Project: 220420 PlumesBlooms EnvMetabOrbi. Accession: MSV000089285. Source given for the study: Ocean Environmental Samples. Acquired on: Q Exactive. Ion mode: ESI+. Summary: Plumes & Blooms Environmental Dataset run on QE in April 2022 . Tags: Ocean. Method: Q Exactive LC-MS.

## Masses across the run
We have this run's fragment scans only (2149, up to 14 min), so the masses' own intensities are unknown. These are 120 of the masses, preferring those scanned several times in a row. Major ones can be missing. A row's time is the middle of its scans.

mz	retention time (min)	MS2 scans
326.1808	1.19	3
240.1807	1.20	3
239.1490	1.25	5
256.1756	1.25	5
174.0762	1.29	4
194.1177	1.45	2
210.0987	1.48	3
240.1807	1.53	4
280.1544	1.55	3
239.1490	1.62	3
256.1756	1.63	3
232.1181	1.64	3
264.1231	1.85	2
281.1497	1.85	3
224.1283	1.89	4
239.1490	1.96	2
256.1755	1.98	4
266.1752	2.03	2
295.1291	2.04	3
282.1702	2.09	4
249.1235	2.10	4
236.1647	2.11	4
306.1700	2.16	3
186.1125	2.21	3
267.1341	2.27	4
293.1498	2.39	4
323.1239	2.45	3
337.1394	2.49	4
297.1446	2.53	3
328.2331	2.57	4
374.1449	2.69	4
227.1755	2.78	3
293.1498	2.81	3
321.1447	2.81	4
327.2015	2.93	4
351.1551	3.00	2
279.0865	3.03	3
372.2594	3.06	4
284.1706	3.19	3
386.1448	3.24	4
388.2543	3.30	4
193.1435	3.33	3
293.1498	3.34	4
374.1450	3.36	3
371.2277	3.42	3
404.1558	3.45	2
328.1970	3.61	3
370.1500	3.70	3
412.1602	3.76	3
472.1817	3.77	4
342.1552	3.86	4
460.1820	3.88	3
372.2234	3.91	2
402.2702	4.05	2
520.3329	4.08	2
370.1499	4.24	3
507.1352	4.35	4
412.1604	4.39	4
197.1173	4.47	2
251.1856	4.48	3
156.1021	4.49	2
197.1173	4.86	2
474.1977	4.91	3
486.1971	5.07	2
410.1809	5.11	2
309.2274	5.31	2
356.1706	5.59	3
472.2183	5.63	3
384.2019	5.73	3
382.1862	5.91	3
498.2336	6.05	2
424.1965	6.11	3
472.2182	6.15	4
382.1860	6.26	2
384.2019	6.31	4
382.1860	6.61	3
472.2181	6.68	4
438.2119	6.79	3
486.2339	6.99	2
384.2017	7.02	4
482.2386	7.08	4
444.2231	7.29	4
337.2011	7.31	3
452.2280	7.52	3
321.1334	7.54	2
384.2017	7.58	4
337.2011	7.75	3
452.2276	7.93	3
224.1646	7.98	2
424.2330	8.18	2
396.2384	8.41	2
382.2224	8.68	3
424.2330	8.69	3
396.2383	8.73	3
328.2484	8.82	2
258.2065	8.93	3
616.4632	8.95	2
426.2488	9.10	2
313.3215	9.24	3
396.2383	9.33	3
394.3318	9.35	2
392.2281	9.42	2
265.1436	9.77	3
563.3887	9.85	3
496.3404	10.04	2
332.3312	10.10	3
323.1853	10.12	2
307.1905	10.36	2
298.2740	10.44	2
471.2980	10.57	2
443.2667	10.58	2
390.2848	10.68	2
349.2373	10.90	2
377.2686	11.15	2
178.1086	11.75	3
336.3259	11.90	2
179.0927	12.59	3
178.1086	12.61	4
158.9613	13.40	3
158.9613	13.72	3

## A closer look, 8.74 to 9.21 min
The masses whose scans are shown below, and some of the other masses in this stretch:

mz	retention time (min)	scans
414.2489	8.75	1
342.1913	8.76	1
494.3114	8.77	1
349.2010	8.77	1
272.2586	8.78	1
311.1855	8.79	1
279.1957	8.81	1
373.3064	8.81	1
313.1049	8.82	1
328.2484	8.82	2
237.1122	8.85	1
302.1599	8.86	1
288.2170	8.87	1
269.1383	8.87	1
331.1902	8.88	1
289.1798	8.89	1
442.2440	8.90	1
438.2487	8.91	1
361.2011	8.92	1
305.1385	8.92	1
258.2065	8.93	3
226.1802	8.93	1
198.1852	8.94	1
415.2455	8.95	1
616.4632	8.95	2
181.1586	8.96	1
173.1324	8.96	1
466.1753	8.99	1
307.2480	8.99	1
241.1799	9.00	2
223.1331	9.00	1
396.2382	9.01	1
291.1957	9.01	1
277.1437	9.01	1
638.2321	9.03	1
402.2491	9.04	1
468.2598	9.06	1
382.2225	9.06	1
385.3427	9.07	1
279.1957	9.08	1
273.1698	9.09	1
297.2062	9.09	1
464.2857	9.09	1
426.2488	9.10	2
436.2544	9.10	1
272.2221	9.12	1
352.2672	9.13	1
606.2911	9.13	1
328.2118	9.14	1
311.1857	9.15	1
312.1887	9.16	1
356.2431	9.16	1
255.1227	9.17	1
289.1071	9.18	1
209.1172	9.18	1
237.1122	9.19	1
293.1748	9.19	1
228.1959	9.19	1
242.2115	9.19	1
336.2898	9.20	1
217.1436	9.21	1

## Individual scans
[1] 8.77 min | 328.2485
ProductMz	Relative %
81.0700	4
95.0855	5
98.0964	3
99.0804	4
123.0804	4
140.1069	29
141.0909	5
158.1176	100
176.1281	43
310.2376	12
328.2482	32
Level 2: C18H33NO4 | [M+H]+ | CC(C)CC1NC(=O)CCCCCCCC(C)OC(=O)CC1O.
Peaks: 328.2482 precursor; 310.2376 C18H32NO3+ (H2O lost); 176.1281 C8H18NO3+ (C10H16O lost); 158.1176 C8H16NO2+ (C10H18O2 lost); 140.1069 C8H14NO+ (C10H20O3 lost); 123.0804 C8H11O+

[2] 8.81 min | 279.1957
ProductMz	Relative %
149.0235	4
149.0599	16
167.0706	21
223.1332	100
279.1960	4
Ion formula C17H27O3+; adduct and structure open. Confidence 1.00.
Peaks: 279.1960 precursor; 223.1332 C13H19O3+ (C4H8 lost); 167.0706 C9H11O3+ (C8H16 lost); 149.0599 C9H9O2+ (C8H18O lost)

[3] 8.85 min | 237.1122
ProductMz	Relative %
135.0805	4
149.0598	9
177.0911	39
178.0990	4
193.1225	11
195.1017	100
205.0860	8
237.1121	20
Ion formula C13H17O4+; adduct and structure open. Confidence 1.00.
Peaks: 237.1121 precursor; 205.0860 C12H13O3+ (CH4O lost); 195.1017 C11H15O3+ (C2H2O lost); 193.1225 C12H17O2+ (CO2 lost); 177.0911 C11H13O2+ (C2H4O2 lost); 149.0598 C9H9O2+ (C4H8O2 lost)

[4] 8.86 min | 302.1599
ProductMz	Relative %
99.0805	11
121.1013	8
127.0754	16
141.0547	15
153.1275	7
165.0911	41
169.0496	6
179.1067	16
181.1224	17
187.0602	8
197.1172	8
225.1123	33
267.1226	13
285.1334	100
Ion C14H24NO6+, likely [M+NH4]+ of C14H20O6; structure open. Confidence 0.99.
Peaks: 285.1334 C14H21O6+ (NH3 lost); 267.1226 C14H19O5+ (H2O + NH3 lost); 225.1123 C12H17O4+ (C2H7NO2 lost); 197.1172 C11H17O3+ (C3H7NO3 lost); 187.0602 C8H11O5+ (C6H13NO lost); 181.1224 C11H17O2+ (C3H7NO4 lost); 179.1067 C11H15O2+ (C3H9NO4 lost); 169.0496 C8H9O4+ (C6H15NO2 lost); 165.0911 C10H13O2+ (C4H11NO4 lost); 153.1275 C10H17O+ (C4H7NO5 lost); 141.0547 C7H9O3+ (C7H15NO3 lost); 127.0754 C7H11O2+ (C7H13NO4 lost); 121.1013 C9H13+ (C5H11NO6 lost); 99.0805 C6H11O+

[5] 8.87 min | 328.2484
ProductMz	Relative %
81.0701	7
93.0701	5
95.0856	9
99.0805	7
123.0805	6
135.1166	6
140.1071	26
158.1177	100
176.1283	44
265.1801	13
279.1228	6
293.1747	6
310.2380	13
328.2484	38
Ion formula C18H34NO4+; adduct and structure open. Confidence 1.00.
Peaks: 328.2484 precursor; 310.2380 C18H32NO3+ (H2O lost); 265.1801 C16H25O3+; 176.1283 C8H18NO3+ (C10H16O lost); 158.1177 C8H16NO2+ (C10H18O2 lost); 140.1071 C8H14NO+ (C10H20O3 lost); 135.1166 C10H15+ (C8H19NO4 lost); 123.0805 C8H11O+; 99.0805 C6H11O+; 95.0856 C7H11+; 93.0701 C7H9+; 81.0701 C6H9+

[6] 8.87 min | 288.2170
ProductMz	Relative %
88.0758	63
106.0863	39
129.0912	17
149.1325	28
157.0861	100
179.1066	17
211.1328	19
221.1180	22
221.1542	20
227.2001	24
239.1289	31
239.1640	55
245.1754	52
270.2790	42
Ion formula C15H30NO4+; adduct and structure open. Confidence 0.99.
Peaks: 245.1754 C13H25O4+ (C2H5N lost); 239.1640 C14H23O3+; 227.2001 C14H27O2+ (CH3NO2 lost); 221.1542 C14H21O2+; 211.1328 C12H19O3+; 157.0861 C8H13O3+ (C7H17NO lost); 149.1325 C11H17+; 129.0912 C7H13O2+ (C8H17NO2 lost)

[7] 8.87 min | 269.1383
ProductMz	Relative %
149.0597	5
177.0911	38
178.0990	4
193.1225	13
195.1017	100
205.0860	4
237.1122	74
Ion formula C14H21O5+; adduct and structure open. Confidence 1.00.
Peaks: 237.1122 C13H17O4+ (CH4O lost); 205.0860 C12H13O3+; 195.1017 C11H15O3+ (C3H6O2 lost); 193.1225 C12H17O2+ (C2H4O3 lost); 177.0911 C11H13O2+ (C3H8O3 lost); 149.0597 C9H9O2+ (C5H12O3 lost)

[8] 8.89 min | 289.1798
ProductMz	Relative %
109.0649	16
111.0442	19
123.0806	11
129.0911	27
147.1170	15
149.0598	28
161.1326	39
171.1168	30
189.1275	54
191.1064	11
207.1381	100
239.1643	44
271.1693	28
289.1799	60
Ion formula C18H25O3+; adduct and structure open. Confidence 1.00.
Peaks: 289.1799 precursor; 271.1693 C18H23O2+ (H2O lost); 239.1643 C14H23O3+ (C4H2 lost); 207.1381 C13H19O2+ (C5H6O lost); 191.1064 C12H15O2+ (C6H10O lost); 189.1275 C13H17O+ (C5H8O2 lost); 171.1168 C13H15+ (C5H10O3 lost); 161.1326 C12H17+ (C6H8O3 lost); 149.0598 C9H9O2+ (C9H16O lost); 147.1170 C11H15+ (C7H10O3 lost); 129.0911 C7H13O2+ (C11H12O lost); 123.0806 C8H11O+ (C10H14O2 lost); 111.0442 C6H7O2+ (C12H18O lost); 109.0649 C7H9O+ (C11H16O2 lost)

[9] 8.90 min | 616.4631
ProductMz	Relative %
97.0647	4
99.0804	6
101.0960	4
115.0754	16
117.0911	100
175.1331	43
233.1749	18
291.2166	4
PPG (10), CC(O)COC(C)COC(C)COC(C)COC(C)COC(C)COC(C)COC(C)COC(C)COC(C)CO or a close isomer (C30H62O11, [M+NH4]+). Confidence 0.94. Likely class: Organooxygen compounds.
Peaks: 291.2166 C15H31O5+; 233.1749 C12H25O4+; 175.1331 C9H19O3+; 117.0911 C6H13O2+; 115.0754 C6H11O2+; 101.0960 C6H13O+; 99.0804 C6H11O+
Structure candidates for C30H62O11 [M+NH4]+, most likely first: 0.48 PPG (10), CC(O)COC(C)COC(C)COC(C)COC(C)COC(C)COC(C)COC(C)COC(C)COC(C)CO; 0.10 CC(O)COC(C)COC(C)COC(C)COC(C)COCC(C)OCC(C)OCC(C)OCC(C)OCC(C)O; 0.42 not listed

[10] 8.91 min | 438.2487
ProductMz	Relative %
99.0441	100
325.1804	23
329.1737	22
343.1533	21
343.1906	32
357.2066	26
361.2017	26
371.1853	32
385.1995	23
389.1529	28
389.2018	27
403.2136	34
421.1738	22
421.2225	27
Ion C23H36NO7+, likely [M+NH4]+ of C23H32O7; structure open. Confidence 0.95.
Peaks: 421.2225 C23H33O7+ (NH3 lost); 371.1853 C22H27O5+; 361.2017 C21H29O5+ (C2H7NO2 lost); 357.2066 C22H29O4+; 343.1906 C21H27O4+; 343.1533 C20H23O5+; 325.1804 C21H25O3+; 99.0441 C5H7O2+

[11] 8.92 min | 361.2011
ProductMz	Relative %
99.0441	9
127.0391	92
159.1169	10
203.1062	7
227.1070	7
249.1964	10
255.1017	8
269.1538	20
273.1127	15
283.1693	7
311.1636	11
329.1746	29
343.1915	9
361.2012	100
Ion formula C21H29O5+; adduct and structure open. Confidence 0.98.
Peaks: 361.2012 precursor; 343.1915 C21H27O4+ (H2O lost); 329.1746 C20H25O4+ (CH4O lost); 311.1636 C20H23O3+; 283.1693 C19H23O2+ (C2H6O3 lost); 273.1127 C16H17O4+ (C5H12O lost); 269.1538 C18H21O2+ (C3H8O3 lost); 227.1070 C15H15O2+ (C6H14O3 lost); 203.1062 C13H15O2+ (C8H14O3 lost); 159.1169 C12H15+; 127.0391 C6H7O3+; 99.0441 C5H7O2+

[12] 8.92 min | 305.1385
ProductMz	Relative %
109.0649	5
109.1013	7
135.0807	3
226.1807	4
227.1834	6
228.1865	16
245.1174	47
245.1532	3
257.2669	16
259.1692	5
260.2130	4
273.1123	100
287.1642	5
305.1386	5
Ion C17H21O5+, likely [M+H]+ of C17H20O5; structure open. Confidence 0.77.
Peaks: 305.1386 precursor; 273.1123 C16H17O4+ (CH4O lost); 245.1174 C15H17O3+ (C2H4O2 lost); 109.1013 C8H13+ (C9H8O5 lost); 109.0649 C7H9O+ (C10H12O4 lost)

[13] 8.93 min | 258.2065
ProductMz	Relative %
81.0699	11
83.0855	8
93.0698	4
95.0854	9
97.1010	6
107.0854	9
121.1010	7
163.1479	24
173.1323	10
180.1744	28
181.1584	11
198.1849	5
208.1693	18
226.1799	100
Ion formula C14H28NO3+; adduct and structure open. Confidence 1.00. Likely class: Fatty Acyls.
Peaks: 226.1799 C13H24NO2+ (CH4O lost); 208.1693 C13H22NO+; 198.1849 C12H24NO+ (C2H4O2 lost); 181.1584 C12H21O+ (C2H7NO2 lost); 180.1744 C12H22N+ (C2H6O3 lost); 173.1323 C13H17+; 163.1479 C12H19+; 121.1010 C9H13+; 107.0854 C8H11+; 97.1010 C7H13+ (C7H15NO3 lost); 95.0854 C7H11+ (C7H17NO3 lost); 93.0698 C7H9+; 83.0855 C6H11+ (C8H17NO3 lost); 81.0699 C6H9+ (C8H19NO3 lost)

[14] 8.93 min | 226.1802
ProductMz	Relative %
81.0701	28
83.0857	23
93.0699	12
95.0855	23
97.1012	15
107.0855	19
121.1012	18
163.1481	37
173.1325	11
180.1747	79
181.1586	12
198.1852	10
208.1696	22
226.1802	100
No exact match. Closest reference: Brassylic acid, O=C(O)CCCCCCCCCCCC(=O)O ([M+H-H2O]+ 227.1642), shifted by -0.9840 (+HN -O). That gives C13H24NO2+. Reads as O replaced by NH (such as acid to amide). Treat the relationship as a lead only.
Peaks: 226.1802 precursor; 208.1696 C13H22NO+ (H2O lost); 181.1586 C12H21O+ (CH3NO lost); 180.1747 C12H22N+ (CH2O2 lost); 173.1325 C13H17+ (2 H2O + NH3 lost); 163.1481 C12H19+ (CH5NO2 lost); 121.1012 C9H13+ (C4H11NO2 lost); 107.0855 C8H11+ (C5H13NO2 lost); 97.1012 C7H13+ (C6H11NO2 lost); 95.0855 C7H11+ (C6H13NO2 lost); 93.0699 C7H9+ (C6H15NO2 lost); 83.0857 C6H11+ (C7H13NO2 lost); 81.0701 C6H9+ (C7H15NO2 lost)

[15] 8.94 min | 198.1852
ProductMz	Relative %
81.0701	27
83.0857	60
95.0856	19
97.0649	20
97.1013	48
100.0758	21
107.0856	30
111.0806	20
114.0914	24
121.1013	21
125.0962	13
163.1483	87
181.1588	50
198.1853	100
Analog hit: 3-hydroxylauric acid | CCCCCCCCCC(O)CC(=O)O | [M+H-H2O]+ | delta -0.9840 | +HN -O. That gives C12H24NO+. Likely change: O replaced by NH (such as acid to amide).
Peaks: 198.1853 precursor; 181.1588 C12H21O+ (NH3 lost); 163.1483 C12H19+ (H2O + NH3 lost); 125.0962 C8H13O+ (C4H11N lost); 121.1013 C9H13+; 114.0914 C6H12NO+ (C6H12 lost); 111.0806 C7H11O+ (C5H13N lost); 107.0856 C8H11+; 100.0758 C5H10NO+ (C7H14 lost); 97.1013 C7H13+ (C5H11NO lost); 97.0649 C6H9O+ (C6H15N lost); 95.0856 C7H11+ (C5H13NO lost); 83.0857 C6H11+ (C6H13NO lost); 81.0701 C6H9+ (C6H15NO lost)

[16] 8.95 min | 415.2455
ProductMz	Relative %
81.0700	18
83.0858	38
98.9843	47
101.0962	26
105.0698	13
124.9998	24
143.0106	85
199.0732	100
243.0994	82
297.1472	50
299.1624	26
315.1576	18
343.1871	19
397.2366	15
Level 3: C18H39O8P | [M+H]+ | CCCCOCCOP(=O)(OCCOCCCC)OCCOCCC(C)O or isomer.
Peaks: 397.2366 C18H38O7P+ (H2O lost); 343.1871 C14H32O7P+ (C4H8O lost); 315.1576 C12H28O7P+ (C6H12O lost); 299.1624 C12H28O6P+ (C6H12O2 lost); 297.1472 C12H26O6P+ (C6H14O2 lost); 243.0994 C8H20O6P+ (C10H20O2 lost); 199.0732 C6H16O5P+; 143.0106 C2H8O5P+; 124.9998 C2H6O4P+; 101.0962 C6H13O+; 98.9843 H4O4P+; 83.0858 C6H11+; 81.0700 C6H9+

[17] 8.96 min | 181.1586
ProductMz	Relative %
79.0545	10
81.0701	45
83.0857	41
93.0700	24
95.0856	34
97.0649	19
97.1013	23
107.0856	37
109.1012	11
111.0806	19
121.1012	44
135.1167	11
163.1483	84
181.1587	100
Ion formula C12H21O+; adduct and structure open. Confidence 1.00.
Peaks: 181.1587 precursor; 163.1483 C12H19+ (H2O lost); 135.1167 C10H15+ (C2H6O lost); 121.1012 C9H13+ (C3H8O lost); 111.0806 C7H11O+ (C5H10 lost); 109.1012 C8H13+ (C4H8O lost); 107.0856 C8H11+ (C4H10O lost); 97.1013 C7H13+ (C5H8O lost); 97.0649 C6H9O+ (C6H12 lost); 95.0856 C7H11+ (C5H10O lost); 93.0700 C7H9+ (C5H12O lost); 83.0857 C6H11+ (C6H10O lost); 81.0701 C6H9+ (C6H12O lost); 79.0545 C6H7+ (C6H14O lost)

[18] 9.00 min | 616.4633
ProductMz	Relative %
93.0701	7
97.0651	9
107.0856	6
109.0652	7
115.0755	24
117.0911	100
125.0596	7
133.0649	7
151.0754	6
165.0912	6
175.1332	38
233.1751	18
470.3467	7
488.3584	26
[M+NH4]+ of C30H62O11; probably PPG (10), CC(O)COC(C)COC(C)COC(C)COC(C)COC(C)COC(C)COC(C)COC(C)COC(C)CO or a near isomer. Confidence 0.83.
Peaks: 233.1751 C12H25O4+; 175.1332 C9H19O3+; 165.0912 C10H13O2+; 151.0754 C9H11O2+; 133.0649 C9H9O+; 125.0596 C7H9O2+; 117.0911 C6H13O2+; 115.0755 C6H11O2+; 109.0652 C7H9O+; 107.0856 C8H11+; 97.0651 C6H9O+; 93.0701 C7H9+
Structure candidates for C30H62O11 [M+NH4]+, most likely first: 0.21 PPG (10), CC(O)COC(C)COC(C)COC(C)COC(C)COC(C)COC(C)COC(C)COC(C)COC(C)CO; 0.79 not listed

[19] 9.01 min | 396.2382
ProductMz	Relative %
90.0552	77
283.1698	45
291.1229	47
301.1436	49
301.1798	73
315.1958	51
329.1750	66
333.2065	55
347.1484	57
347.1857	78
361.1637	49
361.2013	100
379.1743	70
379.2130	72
Ion formula C21H34NO6+; adduct and structure open. Confidence 1.00.
Peaks: 379.2130 C21H31O6+ (NH3 lost); 361.2013 C21H29O5+ (H2O + NH3 lost); 347.1857 C20H27O5+; 333.2065 C20H29O4+ (CH5NO2 lost); 329.1750 C20H25O4+; 315.1958 C20H27O3+; 301.1798 C19H25O3+; 301.1436 C18H21O4+; 283.1698 C19H23O2+

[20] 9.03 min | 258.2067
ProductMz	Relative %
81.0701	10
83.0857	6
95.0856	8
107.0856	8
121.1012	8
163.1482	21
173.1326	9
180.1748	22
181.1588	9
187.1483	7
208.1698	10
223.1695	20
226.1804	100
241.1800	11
Ion formula C14H28NO3+; adduct and structure open. Confidence 1.00. Likely class: Fatty Acyls.
Peaks: 241.1800 C14H25O3+ (NH3 lost); 226.1804 C13H24NO2+ (CH4O lost); 223.1695 C14H23O2+ (H2O + NH3 lost); 208.1698 C13H22NO+; 187.1483 C14H19+; 181.1588 C12H21O+ (C2H7NO2 lost); 180.1748 C12H22N+ (C2H6O3 lost); 173.1326 C13H17+; 163.1482 C12H19+; 121.1012 C9H13+; 107.0856 C8H11+; 95.0856 C7H11+ (C7H17NO3 lost); 83.0857 C6H11+ (C8H17NO3 lost); 81.0701 C6H9+ (C8H19NO3 lost)

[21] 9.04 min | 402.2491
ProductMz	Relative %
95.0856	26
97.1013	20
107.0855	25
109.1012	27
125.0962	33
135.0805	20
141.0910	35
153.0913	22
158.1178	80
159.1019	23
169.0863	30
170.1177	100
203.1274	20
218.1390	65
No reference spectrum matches. Ranked ion formulas (unconfirmed): C20H36NO7+ 0.86. Under C20H36NO7+: assigned product ions: 218.1390 C10H20NO4+, 203.1274 C10H19O4+, 170.1177 C9H16NO2+, 169.0863 C9H13O3+, 159.1019 C8H15O3+, 158.1178 C8H16NO2+, 153.0913 C9H13O2+, 141.0910 C8H13O2+, 135.0805 C9H11O+, 125.0962 C8H13O+, 109.1012 C8H13+, 107.0855 C8H11+, 97.1013 C7H13+, 95.0856 C7H11+.

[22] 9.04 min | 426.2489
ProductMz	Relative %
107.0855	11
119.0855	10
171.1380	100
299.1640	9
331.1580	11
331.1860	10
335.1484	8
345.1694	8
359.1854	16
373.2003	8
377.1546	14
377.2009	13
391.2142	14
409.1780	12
Ion C22H36NO7+, likely [M+NH4]+ of C22H32O7; structure open. Confidence 0.84.
Peaks: 373.2003 C22H29O5+ (2 H2O + NH3 lost); 359.1854 C21H27O5+; 345.1694 C20H25O5+; 299.1640 C19H23O3+; 171.1380 C10H19O2+; 119.0855 C9H11+; 107.0855 C8H11+

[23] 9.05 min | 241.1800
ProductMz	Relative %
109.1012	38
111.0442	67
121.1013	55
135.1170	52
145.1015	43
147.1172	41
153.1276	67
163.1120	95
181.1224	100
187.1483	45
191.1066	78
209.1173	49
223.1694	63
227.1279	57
Ion formula C14H25O3+; adduct and structure open. Confidence 0.99.
Peaks: 223.1694 C14H23O2+ (H2O lost); 187.1483 C14H19+ (3 H2O lost); 181.1224 C11H17O2+ (C3H8O lost); 163.1120 C11H15O+; 153.1276 C10H17O+ (C4H8O2 lost); 147.1172 C11H15+; 145.1015 C11H13+; 135.1170 C10H15+ (C4H10O3 lost); 121.1013 C9H13+ (C5H12O3 lost); 111.0442 C6H7O2+ (C8H18O lost); 109.1012 C8H13+ (C6H12O3 lost)

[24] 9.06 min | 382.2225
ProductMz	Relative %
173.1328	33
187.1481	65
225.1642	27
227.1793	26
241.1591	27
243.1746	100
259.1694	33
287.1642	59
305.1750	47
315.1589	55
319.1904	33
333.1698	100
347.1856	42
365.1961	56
Ion C20H32NO6+, likely [M+NH4]+ of C20H28O6; structure open. Confidence 0.98.
Peaks: 365.1961 C20H29O6+ (NH3 lost); 347.1856 C20H27O5+ (H2O + NH3 lost); 333.1698 C19H25O5+; 319.1904 C19H27O4+ (CH5NO2 lost); 315.1589 C19H23O4+; 305.1750 C18H25O4+ (C2H7NO2 lost); 287.1642 C18H23O3+; 259.1694 C17H23O2+ (C3H9NO4 lost); 243.1746 C17H23O+ (C3H9NO5 lost); 241.1591 C17H21O+; 227.1793 C17H23+ (C3H9NO6 lost); 225.1642 C17H21+; 187.1481 C14H19+ (C6H13NO6 lost); 173.1328 C13H17+

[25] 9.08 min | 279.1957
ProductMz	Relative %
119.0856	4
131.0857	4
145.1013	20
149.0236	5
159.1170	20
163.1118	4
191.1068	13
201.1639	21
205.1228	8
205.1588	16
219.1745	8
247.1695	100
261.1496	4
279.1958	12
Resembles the [M+H]+ spectrum of Methyl jasmonate (CCC=CCC1C(=O)CCC1CC(=O)OC, m/z 225.1485); the precursor differs by +C4H6. Likely C17H26O3, observed as [M+H]+. The formula is firmer than the structure.
Peaks: 279.1958 precursor; 247.1695 C16H23O2+ (CH4O lost); 219.1745 C15H23O+ (C2H4O2 lost); 205.1588 C14H21O+ (C3H6O2 lost); 205.1228 C13H17O2+ (C4H10O lost); 201.1639 C15H21+ (C2H6O3 lost); 191.1068 C12H15O2+ (C5H12O lost); 163.1118 C11H15O+ (C6H12O2 lost); 159.1170 C12H15+ (C5H12O3 lost); 145.1013 C11H13+ (C6H14O3 lost); 131.0857 C10H11+ (C7H16O3 lost); 119.0856 C9H11+ (C8H16O3 lost)

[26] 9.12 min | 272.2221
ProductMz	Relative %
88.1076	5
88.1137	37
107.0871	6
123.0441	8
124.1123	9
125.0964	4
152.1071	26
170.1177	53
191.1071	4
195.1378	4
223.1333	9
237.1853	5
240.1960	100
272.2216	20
Ion C15H30NO3+, likely [M+H]+ of C15H29NO3; structure open. Confidence 0.78.
Peaks: 272.2216 precursor; 240.1960 C14H26NO2+ (CH4O lost); 237.1853 C15H25O2+ (H2O + NH3 lost); 195.1378 C12H19O2+; 170.1177 C9H16NO2+ (C6H14O lost); 124.1123 C8H14N+ (C7H16O3 lost); 123.0441 C7H7O2+

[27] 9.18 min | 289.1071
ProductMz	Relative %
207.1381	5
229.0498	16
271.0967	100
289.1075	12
Formula only (level 4): C16H16O5, [M+H]+.
Peaks: 289.1075 precursor; 271.0967 C16H15O4+ (H2O lost); 229.0498 C13H9O4+ (C3H8O lost)

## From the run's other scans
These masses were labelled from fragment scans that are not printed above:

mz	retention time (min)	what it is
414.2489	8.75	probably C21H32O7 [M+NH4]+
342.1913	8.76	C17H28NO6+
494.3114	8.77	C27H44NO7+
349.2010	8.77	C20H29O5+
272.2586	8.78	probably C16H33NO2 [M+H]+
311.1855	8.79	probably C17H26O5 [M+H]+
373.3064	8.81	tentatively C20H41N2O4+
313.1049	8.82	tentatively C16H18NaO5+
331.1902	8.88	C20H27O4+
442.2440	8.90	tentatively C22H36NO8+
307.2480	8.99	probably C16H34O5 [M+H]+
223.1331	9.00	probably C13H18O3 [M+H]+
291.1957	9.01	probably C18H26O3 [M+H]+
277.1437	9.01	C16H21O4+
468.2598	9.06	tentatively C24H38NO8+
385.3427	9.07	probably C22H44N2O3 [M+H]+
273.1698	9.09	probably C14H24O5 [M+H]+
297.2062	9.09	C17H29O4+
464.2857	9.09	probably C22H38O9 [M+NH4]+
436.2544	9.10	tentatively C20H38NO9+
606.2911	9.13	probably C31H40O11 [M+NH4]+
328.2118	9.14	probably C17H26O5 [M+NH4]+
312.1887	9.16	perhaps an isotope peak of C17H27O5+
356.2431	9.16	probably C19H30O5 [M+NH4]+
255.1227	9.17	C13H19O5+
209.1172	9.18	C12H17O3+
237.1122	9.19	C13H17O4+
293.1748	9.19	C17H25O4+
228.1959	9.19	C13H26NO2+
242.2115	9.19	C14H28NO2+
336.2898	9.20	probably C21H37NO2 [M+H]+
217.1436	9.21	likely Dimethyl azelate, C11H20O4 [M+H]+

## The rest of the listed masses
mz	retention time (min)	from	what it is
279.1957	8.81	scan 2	C17H27O3+
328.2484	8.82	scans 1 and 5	putatively CC(C)CC1NC(=O)CCCCCCCC(C)OC(=O)CC1O, C18H33NO4 [M+H]+
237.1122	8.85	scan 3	C13H17O4+
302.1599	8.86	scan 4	probably C14H20O6 [M+NH4]+
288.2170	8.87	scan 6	C15H30NO4+
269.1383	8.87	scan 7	C14H21O5+
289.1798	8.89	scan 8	C18H25O3+
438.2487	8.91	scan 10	probably C23H32O7 [M+NH4]+
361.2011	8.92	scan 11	C21H29O5+
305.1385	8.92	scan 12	probably C17H20O5 [M+H]+
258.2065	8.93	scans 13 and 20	C14H28NO3+
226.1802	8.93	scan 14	C13H24NO2+
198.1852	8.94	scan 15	C12H24NO+
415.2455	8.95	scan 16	tentatively CCCCOCCOP(=O)(OCCOCCCC)OCCOCCC(C)O or an isomer, C18H39O8P [M+H]+, usually a lab contaminant
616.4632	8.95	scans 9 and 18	PPG (10) or an isomer, C30H62O11 [M+NH4]+, usually a lab contaminant
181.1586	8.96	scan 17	C12H21O+
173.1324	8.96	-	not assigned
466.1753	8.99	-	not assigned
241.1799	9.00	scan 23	C14H25O3+
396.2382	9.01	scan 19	C21H34NO6+
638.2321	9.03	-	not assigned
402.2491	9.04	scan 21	not assigned
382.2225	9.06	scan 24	probably C20H28O6 [M+NH4]+
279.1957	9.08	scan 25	probably C17H26O3 [M+H]+
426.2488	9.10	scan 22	probably C22H32O7 [M+NH4]+
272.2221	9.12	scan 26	probably C15H29NO3 [M+H]+
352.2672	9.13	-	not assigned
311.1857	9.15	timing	probably [M+H]+ of the molecule that gives 328.2118 (C17H26O5)
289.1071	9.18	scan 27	probably C16H16O5 [M+H]+

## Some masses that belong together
- At 9.14 min, 2 masses probably come from one molecule, C17H26O5: 328.2118 [M+NH4]+ and 311.1857 [M+H]+.